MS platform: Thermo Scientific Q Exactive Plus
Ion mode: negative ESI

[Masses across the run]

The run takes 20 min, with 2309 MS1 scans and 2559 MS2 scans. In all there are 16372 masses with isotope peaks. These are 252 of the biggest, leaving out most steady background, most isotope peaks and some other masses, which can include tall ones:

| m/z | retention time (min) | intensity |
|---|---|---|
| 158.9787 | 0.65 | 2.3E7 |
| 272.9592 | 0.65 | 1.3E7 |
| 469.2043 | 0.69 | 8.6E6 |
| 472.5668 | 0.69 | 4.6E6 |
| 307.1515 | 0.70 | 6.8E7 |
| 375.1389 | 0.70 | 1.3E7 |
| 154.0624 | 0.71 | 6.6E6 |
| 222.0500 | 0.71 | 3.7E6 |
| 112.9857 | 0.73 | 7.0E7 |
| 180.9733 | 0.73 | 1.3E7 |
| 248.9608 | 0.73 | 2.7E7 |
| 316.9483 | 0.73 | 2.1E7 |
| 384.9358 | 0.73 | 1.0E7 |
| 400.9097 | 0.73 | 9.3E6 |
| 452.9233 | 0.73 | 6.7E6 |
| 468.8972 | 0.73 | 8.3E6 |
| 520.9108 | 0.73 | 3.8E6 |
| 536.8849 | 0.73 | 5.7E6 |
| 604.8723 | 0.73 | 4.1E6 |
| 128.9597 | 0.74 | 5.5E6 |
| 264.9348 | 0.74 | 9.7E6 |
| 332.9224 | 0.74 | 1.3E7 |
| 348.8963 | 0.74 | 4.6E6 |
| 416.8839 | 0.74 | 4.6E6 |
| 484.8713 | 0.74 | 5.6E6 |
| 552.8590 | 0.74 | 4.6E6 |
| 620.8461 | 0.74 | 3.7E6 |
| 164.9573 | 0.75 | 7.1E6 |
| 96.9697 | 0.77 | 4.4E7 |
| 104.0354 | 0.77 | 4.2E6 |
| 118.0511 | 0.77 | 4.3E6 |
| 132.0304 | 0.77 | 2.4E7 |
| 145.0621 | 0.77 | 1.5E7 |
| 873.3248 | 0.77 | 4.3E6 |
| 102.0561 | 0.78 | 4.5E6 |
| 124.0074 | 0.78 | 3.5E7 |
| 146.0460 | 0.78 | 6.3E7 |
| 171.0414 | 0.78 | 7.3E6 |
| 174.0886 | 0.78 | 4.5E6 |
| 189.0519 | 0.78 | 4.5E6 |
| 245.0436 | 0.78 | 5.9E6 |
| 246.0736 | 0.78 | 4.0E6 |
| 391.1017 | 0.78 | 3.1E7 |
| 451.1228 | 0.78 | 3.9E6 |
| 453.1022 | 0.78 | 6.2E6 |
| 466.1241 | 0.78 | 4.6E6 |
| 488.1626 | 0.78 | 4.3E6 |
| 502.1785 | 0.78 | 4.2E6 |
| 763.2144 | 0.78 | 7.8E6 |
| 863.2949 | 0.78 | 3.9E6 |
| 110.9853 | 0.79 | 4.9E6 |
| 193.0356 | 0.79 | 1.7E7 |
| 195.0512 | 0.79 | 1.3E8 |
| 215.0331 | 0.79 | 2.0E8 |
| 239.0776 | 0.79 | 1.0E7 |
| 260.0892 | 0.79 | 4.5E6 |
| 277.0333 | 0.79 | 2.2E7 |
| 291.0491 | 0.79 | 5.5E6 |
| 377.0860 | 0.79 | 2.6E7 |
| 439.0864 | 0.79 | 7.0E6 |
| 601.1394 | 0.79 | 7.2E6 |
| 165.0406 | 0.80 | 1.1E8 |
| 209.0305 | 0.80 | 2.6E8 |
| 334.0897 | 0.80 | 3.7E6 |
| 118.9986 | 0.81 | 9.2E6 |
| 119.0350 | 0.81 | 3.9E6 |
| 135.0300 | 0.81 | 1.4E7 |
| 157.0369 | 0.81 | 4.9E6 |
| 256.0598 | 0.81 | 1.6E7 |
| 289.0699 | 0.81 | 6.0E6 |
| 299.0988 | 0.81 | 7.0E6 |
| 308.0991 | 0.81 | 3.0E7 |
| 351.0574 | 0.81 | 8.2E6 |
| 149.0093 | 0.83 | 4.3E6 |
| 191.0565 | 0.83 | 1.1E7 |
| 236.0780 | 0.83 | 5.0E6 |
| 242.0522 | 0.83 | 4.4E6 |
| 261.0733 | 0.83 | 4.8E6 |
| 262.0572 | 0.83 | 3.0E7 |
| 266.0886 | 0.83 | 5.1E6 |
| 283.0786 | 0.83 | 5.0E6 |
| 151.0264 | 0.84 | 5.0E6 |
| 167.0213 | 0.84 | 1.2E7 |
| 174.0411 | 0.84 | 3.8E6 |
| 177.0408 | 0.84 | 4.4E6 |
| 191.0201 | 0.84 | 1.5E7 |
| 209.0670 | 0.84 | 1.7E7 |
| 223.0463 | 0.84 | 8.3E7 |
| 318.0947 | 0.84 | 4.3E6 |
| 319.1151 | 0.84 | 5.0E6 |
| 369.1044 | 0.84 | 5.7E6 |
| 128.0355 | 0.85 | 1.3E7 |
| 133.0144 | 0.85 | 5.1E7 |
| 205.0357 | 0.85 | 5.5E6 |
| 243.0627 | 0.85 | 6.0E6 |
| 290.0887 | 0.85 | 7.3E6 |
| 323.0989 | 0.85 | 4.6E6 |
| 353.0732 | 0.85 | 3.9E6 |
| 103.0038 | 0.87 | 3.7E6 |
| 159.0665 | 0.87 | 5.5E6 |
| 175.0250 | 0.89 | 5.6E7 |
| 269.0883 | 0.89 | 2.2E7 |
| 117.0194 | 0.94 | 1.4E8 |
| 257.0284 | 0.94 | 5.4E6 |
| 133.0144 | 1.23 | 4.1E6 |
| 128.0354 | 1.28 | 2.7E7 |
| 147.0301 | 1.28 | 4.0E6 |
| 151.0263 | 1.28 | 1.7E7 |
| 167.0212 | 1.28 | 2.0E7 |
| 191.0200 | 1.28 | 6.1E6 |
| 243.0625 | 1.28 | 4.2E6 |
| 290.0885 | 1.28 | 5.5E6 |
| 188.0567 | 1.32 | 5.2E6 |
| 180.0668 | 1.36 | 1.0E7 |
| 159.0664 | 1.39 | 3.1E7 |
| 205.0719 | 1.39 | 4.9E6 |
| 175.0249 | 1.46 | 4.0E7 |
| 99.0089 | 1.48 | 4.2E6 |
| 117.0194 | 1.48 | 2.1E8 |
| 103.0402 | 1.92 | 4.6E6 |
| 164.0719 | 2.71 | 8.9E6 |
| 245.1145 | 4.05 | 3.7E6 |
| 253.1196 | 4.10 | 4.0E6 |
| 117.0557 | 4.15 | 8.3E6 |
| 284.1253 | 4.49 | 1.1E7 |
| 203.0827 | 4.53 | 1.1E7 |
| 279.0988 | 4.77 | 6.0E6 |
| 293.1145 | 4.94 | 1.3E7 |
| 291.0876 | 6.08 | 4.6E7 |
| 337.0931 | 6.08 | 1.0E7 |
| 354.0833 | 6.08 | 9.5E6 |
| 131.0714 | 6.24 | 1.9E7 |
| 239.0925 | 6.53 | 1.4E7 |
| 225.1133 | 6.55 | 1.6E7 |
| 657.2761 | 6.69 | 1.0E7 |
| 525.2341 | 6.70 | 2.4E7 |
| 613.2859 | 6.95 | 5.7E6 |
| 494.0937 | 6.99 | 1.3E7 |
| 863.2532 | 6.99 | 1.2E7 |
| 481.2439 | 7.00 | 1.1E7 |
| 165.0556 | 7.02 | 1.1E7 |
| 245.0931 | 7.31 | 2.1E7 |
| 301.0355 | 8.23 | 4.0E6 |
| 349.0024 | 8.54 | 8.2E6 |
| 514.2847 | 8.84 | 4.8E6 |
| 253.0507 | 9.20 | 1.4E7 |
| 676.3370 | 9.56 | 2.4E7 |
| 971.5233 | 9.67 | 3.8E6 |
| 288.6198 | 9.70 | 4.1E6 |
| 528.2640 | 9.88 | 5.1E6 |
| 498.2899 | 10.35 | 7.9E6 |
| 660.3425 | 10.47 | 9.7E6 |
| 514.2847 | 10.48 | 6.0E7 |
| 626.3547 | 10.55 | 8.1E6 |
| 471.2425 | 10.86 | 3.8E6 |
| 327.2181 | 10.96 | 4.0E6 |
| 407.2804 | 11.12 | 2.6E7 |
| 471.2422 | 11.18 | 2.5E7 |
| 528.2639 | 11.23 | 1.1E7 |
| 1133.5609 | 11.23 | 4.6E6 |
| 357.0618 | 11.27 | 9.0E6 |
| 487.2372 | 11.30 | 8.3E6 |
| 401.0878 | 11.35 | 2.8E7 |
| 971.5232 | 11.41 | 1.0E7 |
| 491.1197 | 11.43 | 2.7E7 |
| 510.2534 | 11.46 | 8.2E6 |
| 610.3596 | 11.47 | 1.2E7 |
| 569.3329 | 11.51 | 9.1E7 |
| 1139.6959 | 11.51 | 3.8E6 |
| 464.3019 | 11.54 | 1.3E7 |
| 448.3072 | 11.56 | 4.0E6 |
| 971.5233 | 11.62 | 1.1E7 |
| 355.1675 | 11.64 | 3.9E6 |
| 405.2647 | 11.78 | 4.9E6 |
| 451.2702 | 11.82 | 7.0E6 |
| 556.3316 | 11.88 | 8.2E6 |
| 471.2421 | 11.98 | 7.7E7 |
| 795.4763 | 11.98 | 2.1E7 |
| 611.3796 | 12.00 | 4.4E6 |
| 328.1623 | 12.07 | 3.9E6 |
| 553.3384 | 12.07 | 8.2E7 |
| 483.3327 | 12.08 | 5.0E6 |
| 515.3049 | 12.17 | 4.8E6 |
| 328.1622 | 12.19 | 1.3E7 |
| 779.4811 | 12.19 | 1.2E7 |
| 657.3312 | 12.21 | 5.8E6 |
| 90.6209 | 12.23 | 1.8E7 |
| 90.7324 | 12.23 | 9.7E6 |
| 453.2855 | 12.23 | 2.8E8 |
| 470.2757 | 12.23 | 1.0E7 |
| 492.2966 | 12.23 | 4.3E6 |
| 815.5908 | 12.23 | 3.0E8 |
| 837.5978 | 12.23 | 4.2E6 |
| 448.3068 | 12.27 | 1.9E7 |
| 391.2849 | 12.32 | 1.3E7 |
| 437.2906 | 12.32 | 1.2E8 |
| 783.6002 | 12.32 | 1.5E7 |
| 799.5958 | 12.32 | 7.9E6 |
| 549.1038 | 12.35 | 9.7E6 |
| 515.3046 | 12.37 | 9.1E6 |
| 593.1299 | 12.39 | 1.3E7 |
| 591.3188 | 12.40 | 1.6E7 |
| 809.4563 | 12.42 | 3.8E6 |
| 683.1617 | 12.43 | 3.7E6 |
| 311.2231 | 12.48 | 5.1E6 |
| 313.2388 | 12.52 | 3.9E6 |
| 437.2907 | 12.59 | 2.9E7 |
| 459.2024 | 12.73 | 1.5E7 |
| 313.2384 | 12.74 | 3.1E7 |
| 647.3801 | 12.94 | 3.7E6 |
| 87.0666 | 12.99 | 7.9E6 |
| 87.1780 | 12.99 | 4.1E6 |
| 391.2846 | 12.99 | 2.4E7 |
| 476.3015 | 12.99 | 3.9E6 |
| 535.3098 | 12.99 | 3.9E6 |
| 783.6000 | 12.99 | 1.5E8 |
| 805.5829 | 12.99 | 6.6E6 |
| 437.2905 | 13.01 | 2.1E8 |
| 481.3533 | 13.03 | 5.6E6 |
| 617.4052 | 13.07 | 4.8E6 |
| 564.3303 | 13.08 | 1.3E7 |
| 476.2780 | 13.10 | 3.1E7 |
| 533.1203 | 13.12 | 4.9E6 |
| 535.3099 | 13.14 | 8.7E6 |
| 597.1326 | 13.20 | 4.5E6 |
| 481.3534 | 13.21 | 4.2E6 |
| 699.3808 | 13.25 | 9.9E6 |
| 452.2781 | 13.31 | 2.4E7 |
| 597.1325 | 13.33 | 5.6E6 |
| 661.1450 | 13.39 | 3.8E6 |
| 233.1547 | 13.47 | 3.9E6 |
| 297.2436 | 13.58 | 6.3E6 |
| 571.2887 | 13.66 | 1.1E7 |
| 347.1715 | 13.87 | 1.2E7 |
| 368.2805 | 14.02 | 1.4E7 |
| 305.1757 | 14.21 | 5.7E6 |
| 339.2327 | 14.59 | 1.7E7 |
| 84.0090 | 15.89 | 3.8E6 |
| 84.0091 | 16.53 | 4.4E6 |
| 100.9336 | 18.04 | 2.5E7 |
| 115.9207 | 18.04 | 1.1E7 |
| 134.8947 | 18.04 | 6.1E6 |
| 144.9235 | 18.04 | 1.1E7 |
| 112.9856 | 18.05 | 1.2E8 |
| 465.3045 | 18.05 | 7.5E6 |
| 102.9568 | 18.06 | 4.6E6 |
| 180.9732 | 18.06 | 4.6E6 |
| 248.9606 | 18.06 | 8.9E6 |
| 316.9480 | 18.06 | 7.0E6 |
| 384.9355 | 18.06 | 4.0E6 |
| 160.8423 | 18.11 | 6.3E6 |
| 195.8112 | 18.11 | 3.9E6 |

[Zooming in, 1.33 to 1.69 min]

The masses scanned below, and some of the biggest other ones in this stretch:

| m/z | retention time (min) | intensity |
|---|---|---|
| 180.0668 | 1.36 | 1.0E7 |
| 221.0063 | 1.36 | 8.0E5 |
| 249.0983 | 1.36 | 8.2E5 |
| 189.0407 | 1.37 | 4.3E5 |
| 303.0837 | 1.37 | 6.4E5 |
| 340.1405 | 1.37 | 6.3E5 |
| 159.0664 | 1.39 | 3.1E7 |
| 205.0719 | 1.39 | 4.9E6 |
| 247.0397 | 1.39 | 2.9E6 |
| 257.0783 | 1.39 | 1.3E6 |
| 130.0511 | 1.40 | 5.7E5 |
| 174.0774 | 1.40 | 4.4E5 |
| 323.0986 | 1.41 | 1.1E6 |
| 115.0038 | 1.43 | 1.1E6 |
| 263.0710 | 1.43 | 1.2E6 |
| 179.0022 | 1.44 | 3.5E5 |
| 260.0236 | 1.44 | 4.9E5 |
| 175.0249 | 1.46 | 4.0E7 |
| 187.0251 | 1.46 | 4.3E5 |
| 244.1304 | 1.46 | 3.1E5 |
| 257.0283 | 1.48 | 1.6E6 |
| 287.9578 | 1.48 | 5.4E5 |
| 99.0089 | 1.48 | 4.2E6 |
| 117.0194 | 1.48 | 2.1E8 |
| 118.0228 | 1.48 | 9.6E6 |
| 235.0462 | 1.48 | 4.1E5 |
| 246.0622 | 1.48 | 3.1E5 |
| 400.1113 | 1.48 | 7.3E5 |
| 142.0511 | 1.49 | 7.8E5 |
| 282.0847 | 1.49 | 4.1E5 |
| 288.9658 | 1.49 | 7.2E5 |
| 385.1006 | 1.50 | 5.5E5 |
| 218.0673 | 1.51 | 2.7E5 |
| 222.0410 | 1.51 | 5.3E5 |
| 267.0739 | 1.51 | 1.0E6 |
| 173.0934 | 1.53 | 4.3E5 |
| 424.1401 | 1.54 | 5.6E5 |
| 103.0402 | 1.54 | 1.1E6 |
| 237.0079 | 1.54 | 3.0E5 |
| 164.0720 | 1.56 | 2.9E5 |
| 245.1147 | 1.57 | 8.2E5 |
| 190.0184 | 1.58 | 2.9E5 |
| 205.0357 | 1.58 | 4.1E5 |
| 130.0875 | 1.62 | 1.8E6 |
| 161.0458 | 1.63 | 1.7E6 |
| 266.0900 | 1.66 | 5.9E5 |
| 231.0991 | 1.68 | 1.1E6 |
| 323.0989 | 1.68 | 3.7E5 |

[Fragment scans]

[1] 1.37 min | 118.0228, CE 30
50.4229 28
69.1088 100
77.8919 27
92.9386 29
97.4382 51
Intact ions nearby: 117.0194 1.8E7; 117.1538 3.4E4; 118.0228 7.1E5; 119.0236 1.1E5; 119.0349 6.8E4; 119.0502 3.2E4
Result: Ion formula probably C4H5O4-. What was isolated is the M+1 isotope of that ion.

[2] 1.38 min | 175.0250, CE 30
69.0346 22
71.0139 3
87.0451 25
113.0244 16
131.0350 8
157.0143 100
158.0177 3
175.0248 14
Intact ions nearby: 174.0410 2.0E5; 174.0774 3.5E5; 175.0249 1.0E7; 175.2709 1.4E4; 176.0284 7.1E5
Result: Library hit: Tricarballylic acid; C6H8O6; [M-H]-; O=C(O)CC(CC(=O)O)C(=O)O. Class: Organic acids and derivatives > Carboxylic acids and derivatives.
Assigned peaks: 69.0346 C4H5O-; 71.0139 C3H3O2-; 87.0451 C4H7O2-; 113.0244 C5H5O3-; 131.0350 C5H7O4-; 157.0143 C6H5O5-; 175.0248 C6H7O6- precursor

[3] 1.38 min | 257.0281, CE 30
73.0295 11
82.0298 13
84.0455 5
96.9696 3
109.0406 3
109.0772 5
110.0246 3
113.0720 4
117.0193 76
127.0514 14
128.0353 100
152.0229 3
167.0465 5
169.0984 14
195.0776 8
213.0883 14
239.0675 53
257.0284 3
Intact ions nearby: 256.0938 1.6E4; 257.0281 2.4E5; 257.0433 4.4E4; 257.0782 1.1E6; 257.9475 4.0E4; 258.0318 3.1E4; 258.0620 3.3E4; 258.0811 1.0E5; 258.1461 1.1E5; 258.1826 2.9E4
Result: Elutes with scan 2, and together they fit one molecule, C6H8O6, as [M-H]- there and [M-H+CH3COONa]- here. The ion is then C8H10NaO8-.

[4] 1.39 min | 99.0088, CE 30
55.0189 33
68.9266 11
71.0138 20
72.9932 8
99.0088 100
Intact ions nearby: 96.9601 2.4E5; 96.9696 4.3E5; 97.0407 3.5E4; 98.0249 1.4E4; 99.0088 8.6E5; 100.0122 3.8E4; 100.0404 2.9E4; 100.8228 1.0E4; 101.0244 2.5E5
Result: Likely formula C4H4O3 ([M-H]-, ion C4H3O3-).
Assigned peaks: 55.0189 C3H3O-; 71.0138 C3H3O2-; 72.9932 C2HO3-; 99.0088 C4H3O3- precursor
Candidates for C4H4O3 [M-H]-, with the chance of each: Succinic anhydride, O=C1CCC(=O)O1 0.20; 2-hydroxybut-3-ynoic acid, C#CC(O)C(=O)O 0.12; something else 0.68

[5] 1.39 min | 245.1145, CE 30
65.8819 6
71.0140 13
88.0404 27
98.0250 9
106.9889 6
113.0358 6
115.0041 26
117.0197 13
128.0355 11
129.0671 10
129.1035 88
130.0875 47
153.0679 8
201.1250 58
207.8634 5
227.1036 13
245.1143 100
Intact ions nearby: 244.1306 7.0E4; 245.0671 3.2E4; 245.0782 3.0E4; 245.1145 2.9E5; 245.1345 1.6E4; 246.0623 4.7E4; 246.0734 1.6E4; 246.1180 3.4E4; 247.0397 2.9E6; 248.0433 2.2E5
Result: Ion formula C10H17N2O5-; adduct and structure open. Likely class: Carboxylic acids and derivatives.
Assigned peaks: 71.0140 C3H3O2-; 88.0404 C3H6NO2-; 98.0250 C4H4NO2-; 113.0358 C4H5N2O2-; 115.0041 C4H3O4-; 117.0197 C4H5O4-; 128.0355 C5H6NO3-; 129.0671 C5H9N2O2-; 129.1035 C6H13N2O-; 130.0875 C6H12NO2-; 201.1250 C9H17N2O3-; 227.1036 C10H15N2O4-; 245.1143 C10H17N2O5- precursor

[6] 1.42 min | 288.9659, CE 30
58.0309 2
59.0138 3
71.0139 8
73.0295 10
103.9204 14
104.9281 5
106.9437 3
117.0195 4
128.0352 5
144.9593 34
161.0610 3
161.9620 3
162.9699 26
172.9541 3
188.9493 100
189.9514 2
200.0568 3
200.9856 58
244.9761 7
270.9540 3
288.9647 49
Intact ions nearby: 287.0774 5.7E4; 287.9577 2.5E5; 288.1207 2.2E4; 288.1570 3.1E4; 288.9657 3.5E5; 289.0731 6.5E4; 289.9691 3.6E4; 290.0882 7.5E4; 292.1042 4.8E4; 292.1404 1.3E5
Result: Reads as inorganic or metal-containing ion.

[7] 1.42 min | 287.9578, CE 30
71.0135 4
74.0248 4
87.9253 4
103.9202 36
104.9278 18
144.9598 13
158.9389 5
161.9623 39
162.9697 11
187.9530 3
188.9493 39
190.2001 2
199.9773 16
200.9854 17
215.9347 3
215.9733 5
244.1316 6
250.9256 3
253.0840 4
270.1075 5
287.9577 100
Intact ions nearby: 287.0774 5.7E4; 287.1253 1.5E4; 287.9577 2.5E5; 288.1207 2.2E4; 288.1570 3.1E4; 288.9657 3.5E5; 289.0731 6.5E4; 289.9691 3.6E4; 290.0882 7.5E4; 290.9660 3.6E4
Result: Reads as inorganic or metal-containing ion.

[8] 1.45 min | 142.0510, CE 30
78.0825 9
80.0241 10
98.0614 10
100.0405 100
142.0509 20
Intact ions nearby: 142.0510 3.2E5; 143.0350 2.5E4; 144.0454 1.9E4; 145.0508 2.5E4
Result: Likely formula C6H9NO3 ([M-H]-, ion C6H8NO3-).
Assigned peaks: 98.0614 C5H8NO-; 100.0405 C4H6NO2-; 142.0509 C6H8NO3- precursor
Candidates for C6H9NO3 [M-H]-, with the chance of each: 1-acetylazetidine-2-carboxylic acid, CC(=O)N1CCC1C(=O)O 0.21; CC1C(=O)CC1(N)C(=O)O (in silico) 0.03; something else 0.76

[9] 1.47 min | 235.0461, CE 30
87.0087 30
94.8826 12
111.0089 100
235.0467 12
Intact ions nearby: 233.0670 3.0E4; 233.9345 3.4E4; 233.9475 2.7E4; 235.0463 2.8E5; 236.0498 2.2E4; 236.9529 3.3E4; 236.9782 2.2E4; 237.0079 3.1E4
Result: Ion formula C8H11O8-; adduct and structure open. Likely class: Carboxylic acids and derivatives.
Assigned peaks: 87.0087 C3H3O3-; 111.0089 C5H3O3-; 235.0467 C8H11O8- precursor

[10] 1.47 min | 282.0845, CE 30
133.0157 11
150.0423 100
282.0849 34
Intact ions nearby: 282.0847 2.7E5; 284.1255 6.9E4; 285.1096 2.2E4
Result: [M-H]- of C10H13N5O5, probably Guanosine, Nc1nc2c(ncn2C2OC(CO)C(O)C2O)c(=O)[nH]1. Likely class: Purine nucleosides.
Assigned peaks: 150.0423 C5H4N5O- from *n1cnc2c(=O)[nH]c(N)nc21; 282.0849 C10H12N5O5- precursor
Candidates for C10H13N5O5 [M-H]-, with the chance of each: Guanosine, Nc1nc2c(ncn2C2OC(CO)C(O)C2O)c(=O)[nH]1 0.82; something else 0.18

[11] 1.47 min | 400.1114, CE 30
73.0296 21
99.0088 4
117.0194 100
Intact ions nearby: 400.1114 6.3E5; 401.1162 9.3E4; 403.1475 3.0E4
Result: Unknown.

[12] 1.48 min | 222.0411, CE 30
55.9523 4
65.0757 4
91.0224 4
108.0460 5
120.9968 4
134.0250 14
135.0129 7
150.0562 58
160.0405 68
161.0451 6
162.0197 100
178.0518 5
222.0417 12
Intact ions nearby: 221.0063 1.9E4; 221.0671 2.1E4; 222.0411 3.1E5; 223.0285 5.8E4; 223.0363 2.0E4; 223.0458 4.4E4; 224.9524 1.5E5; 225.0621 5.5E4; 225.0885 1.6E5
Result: Ion formula C10H8NO5-; adduct and structure open.
Assigned peaks: 108.0460 C6H6NO-; 134.0250 C7H4NO2-; 150.0562 C8H8NO2-; 160.0405 C9H6NO2-; 178.0518 C9H8NO3-; 222.0417 C10H8NO5- precursor

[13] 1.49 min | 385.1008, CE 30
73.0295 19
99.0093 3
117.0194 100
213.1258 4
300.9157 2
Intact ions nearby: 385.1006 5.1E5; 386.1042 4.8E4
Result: Unassigned.

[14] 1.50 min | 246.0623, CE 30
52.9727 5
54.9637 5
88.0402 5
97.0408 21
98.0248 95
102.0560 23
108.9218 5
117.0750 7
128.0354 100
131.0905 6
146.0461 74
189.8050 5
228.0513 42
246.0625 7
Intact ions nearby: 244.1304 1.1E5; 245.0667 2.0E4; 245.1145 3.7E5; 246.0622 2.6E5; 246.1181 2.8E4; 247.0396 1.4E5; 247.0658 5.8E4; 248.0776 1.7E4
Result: Ion formula C9H12NO7-; adduct and structure open. Likely class: Carboxylic acids and derivatives.
Assigned peaks: 88.0402 C3H6NO2-; 98.0248 C4H4NO2-; 102.0560 C4H8NO2-; 128.0354 C5H6NO3-; 146.0461 C5H8NO4-; 228.0513 C9H10NO6-; 246.0625 C9H12NO7- precursor

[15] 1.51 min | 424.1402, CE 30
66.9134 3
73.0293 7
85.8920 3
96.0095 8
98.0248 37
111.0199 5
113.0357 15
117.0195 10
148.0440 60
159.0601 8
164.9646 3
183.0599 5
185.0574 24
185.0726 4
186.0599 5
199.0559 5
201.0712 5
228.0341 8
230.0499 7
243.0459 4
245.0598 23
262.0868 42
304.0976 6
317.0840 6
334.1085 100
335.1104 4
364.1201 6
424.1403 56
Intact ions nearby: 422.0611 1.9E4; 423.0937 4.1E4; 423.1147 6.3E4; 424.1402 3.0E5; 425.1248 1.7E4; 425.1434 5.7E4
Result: Likely formula C15H27N3O9S ([M-H]-, ion C15H26N3O9S-). Likely class: Carboxylic acids and derivatives.
Assigned peaks: 73.0293 C3H5O2-; 96.0095 C4H2NO2-; 98.0248 C4H4NO2-; 111.0199 C4H3N2O2-; 113.0357 C4H5N2O2-; 117.0195 C4H5O4-; 148.0440 C5H10NO2S-; 159.0601 C6H11N2OS-; 183.0599 C8H11N2OS-; 185.0574 C7H9N2O4-; 185.0726 C11H9N2O-; 201.0712 C8H13N2O2S-; 228.0341 C9H10NO4S-; 230.0499 C9H12NO4S-; 245.0598 C9H13N2O4S-; 262.0868 C9H16N3O4S-; 304.0976 C11H18N3O5S-; 334.1085 C12H20N3O6S-; 424.1403 C15H26N3O9S- precursor
Candidates for C15H27N3O9S [M-H]-, with the chance of each: CSCCC(NC(=O)C(CC(N)=O)NCC(=O)C(O)C(O)C(O)CO)C(=O)O (in silico) 0.18; something else 0.82

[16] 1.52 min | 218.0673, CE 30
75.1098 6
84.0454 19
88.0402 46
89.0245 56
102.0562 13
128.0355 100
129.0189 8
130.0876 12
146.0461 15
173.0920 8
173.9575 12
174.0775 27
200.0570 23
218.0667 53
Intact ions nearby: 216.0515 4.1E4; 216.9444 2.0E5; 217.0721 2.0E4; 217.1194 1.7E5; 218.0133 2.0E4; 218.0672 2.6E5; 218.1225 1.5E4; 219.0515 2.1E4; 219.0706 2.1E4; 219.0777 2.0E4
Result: Ion formula C8H12NO6-; adduct and structure open. Likely class: Carboxylic acids and derivatives.
Assigned peaks: 84.0454 C4H6NO-; 88.0402 C3H6NO2-; 89.0245 C3H5O3-; 102.0562 C4H8NO2-; 128.0355 C5H6NO3-; 129.0189 C5H5O4-; 130.0876 C6H12NO2-; 146.0461 C5H8NO4-; 174.0775 C7H12NO4-; 200.0570 C8H10NO5-; 218.0667 C8H12NO6- precursor

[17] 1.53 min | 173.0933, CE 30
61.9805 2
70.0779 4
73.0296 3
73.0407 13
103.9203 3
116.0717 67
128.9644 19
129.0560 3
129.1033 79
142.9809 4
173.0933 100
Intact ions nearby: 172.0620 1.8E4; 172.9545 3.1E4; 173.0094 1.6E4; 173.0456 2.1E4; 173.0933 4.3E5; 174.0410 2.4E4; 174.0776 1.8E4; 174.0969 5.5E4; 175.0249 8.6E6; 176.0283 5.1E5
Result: Tentatively Gly-Val, CC(C)C(NC(=O)CN)C(=O)O or a related isomer (C7H14N2O3, [M-H]-). Likely class: Carboxylic acids and derivatives.
Assigned peaks: 73.0296 C3H5O2-; 73.0407 C2H5N2O-; 116.0717 C5H10NO2-; 129.1033 C6H13N2O-; 173.0933 C7H13N2O3- precursor

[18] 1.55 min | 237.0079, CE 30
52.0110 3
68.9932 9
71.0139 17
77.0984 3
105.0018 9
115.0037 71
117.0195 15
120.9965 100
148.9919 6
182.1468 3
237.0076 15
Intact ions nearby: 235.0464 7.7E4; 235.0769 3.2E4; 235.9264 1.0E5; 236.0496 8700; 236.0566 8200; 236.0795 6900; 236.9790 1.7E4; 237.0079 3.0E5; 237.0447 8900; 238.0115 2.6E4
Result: Ion formula C7H9O7S-; adduct and structure open.
Assigned peaks: 71.0139 C3H3O2-; 105.0018 C3H5O2S-; 115.0037 C4H3O4-; 117.0195 C4H5O4-; 120.9965 C3H5O3S-; 148.9919 C4H5O4S-; 237.0076 C7H9O7S- precursor

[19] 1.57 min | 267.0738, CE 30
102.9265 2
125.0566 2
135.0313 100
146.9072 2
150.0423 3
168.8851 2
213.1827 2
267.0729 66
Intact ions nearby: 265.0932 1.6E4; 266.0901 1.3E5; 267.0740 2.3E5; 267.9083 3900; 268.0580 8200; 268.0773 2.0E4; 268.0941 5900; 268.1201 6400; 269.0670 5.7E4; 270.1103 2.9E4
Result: Ion formula C10H11N4O5-; adduct and structure open.
Assigned peaks: 135.0313 C5H3N4O-; 267.0729 C10H11N4O5- precursor

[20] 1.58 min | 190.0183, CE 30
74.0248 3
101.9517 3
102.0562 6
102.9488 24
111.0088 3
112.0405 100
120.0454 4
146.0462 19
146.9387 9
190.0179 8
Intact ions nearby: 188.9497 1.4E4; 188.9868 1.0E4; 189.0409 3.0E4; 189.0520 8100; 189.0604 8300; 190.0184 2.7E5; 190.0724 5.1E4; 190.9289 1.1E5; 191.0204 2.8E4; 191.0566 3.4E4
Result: Likely formula C6H9NO4S ([M-H]-, ion C6H8NO4S-). Likely class: Carboxylic acids and derivatives.
Assigned peaks: 102.0562 C4H8NO2-; 112.0405 C5H6NO2-; 146.0462 C5H8NO4-; 190.0179 C6H8NO4S- precursor
Candidates for C6H9NO4S [M-H]-, with the chance of each: 2-methyl-1,3-thiazolidine-2,4-dicarboxylic acid, CC1(C(=O)O)NC(C(=O)O)CS1 0.14; 2-(2-oxopropanoylamino)-3-sulfanylpropanoic acid, CC(=O)C(=O)NC(CS)C(=O)O (in silico) 0.11; something else 0.75

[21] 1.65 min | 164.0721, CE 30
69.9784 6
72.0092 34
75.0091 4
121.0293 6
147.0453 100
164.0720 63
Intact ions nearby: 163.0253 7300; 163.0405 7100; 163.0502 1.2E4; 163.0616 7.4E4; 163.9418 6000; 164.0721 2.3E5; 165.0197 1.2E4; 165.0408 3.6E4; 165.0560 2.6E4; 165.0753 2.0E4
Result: Likely Phenylalanine, NC(Cc1ccccc1)C(=O)O or a close isomer (C9H11NO2, [M-H]-).
Assigned peaks: 72.0092 C2H2NO2-; 121.0293 C7H5O2-; 147.0453 C9H7O2-; 164.0720 C9H10NO2- precursor
Candidates for C9H11NO2 [M-H]-, with the chance of each: Phenylalanine, NC(Cc1ccccc1)C(=O)O 0.45; something else 0.55

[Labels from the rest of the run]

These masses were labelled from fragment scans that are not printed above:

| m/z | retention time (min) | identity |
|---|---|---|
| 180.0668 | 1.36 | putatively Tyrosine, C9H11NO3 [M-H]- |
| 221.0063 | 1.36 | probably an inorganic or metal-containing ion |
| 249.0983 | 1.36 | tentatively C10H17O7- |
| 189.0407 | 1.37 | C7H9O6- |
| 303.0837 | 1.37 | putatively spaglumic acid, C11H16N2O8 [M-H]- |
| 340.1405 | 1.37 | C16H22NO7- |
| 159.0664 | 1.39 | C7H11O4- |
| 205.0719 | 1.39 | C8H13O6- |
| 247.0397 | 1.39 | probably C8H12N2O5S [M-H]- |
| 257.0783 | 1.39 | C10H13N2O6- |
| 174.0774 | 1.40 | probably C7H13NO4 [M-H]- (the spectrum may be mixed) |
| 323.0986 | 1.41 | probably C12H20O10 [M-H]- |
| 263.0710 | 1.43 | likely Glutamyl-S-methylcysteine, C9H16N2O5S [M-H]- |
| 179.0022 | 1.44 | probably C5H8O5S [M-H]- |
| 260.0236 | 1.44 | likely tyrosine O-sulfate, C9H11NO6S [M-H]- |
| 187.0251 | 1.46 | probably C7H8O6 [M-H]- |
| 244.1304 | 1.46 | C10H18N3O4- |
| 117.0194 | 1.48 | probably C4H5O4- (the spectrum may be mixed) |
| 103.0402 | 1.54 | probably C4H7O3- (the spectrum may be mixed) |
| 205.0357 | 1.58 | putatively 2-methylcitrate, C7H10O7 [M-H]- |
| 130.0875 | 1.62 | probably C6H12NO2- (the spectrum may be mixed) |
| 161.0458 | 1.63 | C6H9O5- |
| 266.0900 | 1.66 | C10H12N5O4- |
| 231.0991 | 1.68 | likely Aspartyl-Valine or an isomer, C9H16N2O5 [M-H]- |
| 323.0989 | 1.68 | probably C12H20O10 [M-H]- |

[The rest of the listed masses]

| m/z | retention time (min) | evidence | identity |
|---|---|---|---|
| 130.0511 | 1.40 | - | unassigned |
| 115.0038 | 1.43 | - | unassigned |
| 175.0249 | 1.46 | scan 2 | putatively Tricarballylic acid, C6H8O6 [M-H]- |
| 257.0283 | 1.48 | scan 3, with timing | probably [M-H+CH3COONa]- of the molecule that gives 175.0249 (putatively Tricarballylic acid) |
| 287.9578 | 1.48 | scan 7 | probably an inorganic or metal-containing ion |
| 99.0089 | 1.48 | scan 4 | probably C4H4O3 [M-H]- |
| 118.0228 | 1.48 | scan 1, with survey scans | probably an isotope peak of 117.0194 |
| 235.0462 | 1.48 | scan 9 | C8H11O8- |
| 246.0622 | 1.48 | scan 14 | C9H12NO7- |
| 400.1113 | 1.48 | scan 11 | unassigned |
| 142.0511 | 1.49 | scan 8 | probably C6H9NO3 [M-H]- |
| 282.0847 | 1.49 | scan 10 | likely Guanosine, C10H13N5O5 [M-H]- |
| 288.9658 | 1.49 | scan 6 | probably an inorganic or metal-containing ion |
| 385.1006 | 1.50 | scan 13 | unassigned |
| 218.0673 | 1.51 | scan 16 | C8H12NO6- |
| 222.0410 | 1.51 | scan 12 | C10H8NO5- |
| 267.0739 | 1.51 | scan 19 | C10H11N4O5- |
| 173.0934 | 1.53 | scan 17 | tentatively Gly-Val or an isomer, C7H14N2O3 [M-H]- |
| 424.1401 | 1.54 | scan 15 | probably C15H27N3O9S [M-H]- |
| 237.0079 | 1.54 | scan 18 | C7H9O7S- |
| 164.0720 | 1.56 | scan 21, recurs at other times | likely Phenylalanine or an isomer, C9H11NO2 [M-H]- (perhaps background, or a peak's tail) |
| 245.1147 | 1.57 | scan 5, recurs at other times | C10H17N2O5- (perhaps background, or a peak's tail) |
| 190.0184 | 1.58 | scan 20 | probably C6H9NO4S [M-H]- |

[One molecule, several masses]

- At 1.46 min, 2 masses probably come from one molecule, putatively Tricarballylic acid (C6H8O6): 175.0249 [M-H]- and 257.0283 [M-H+CH3COONa]-.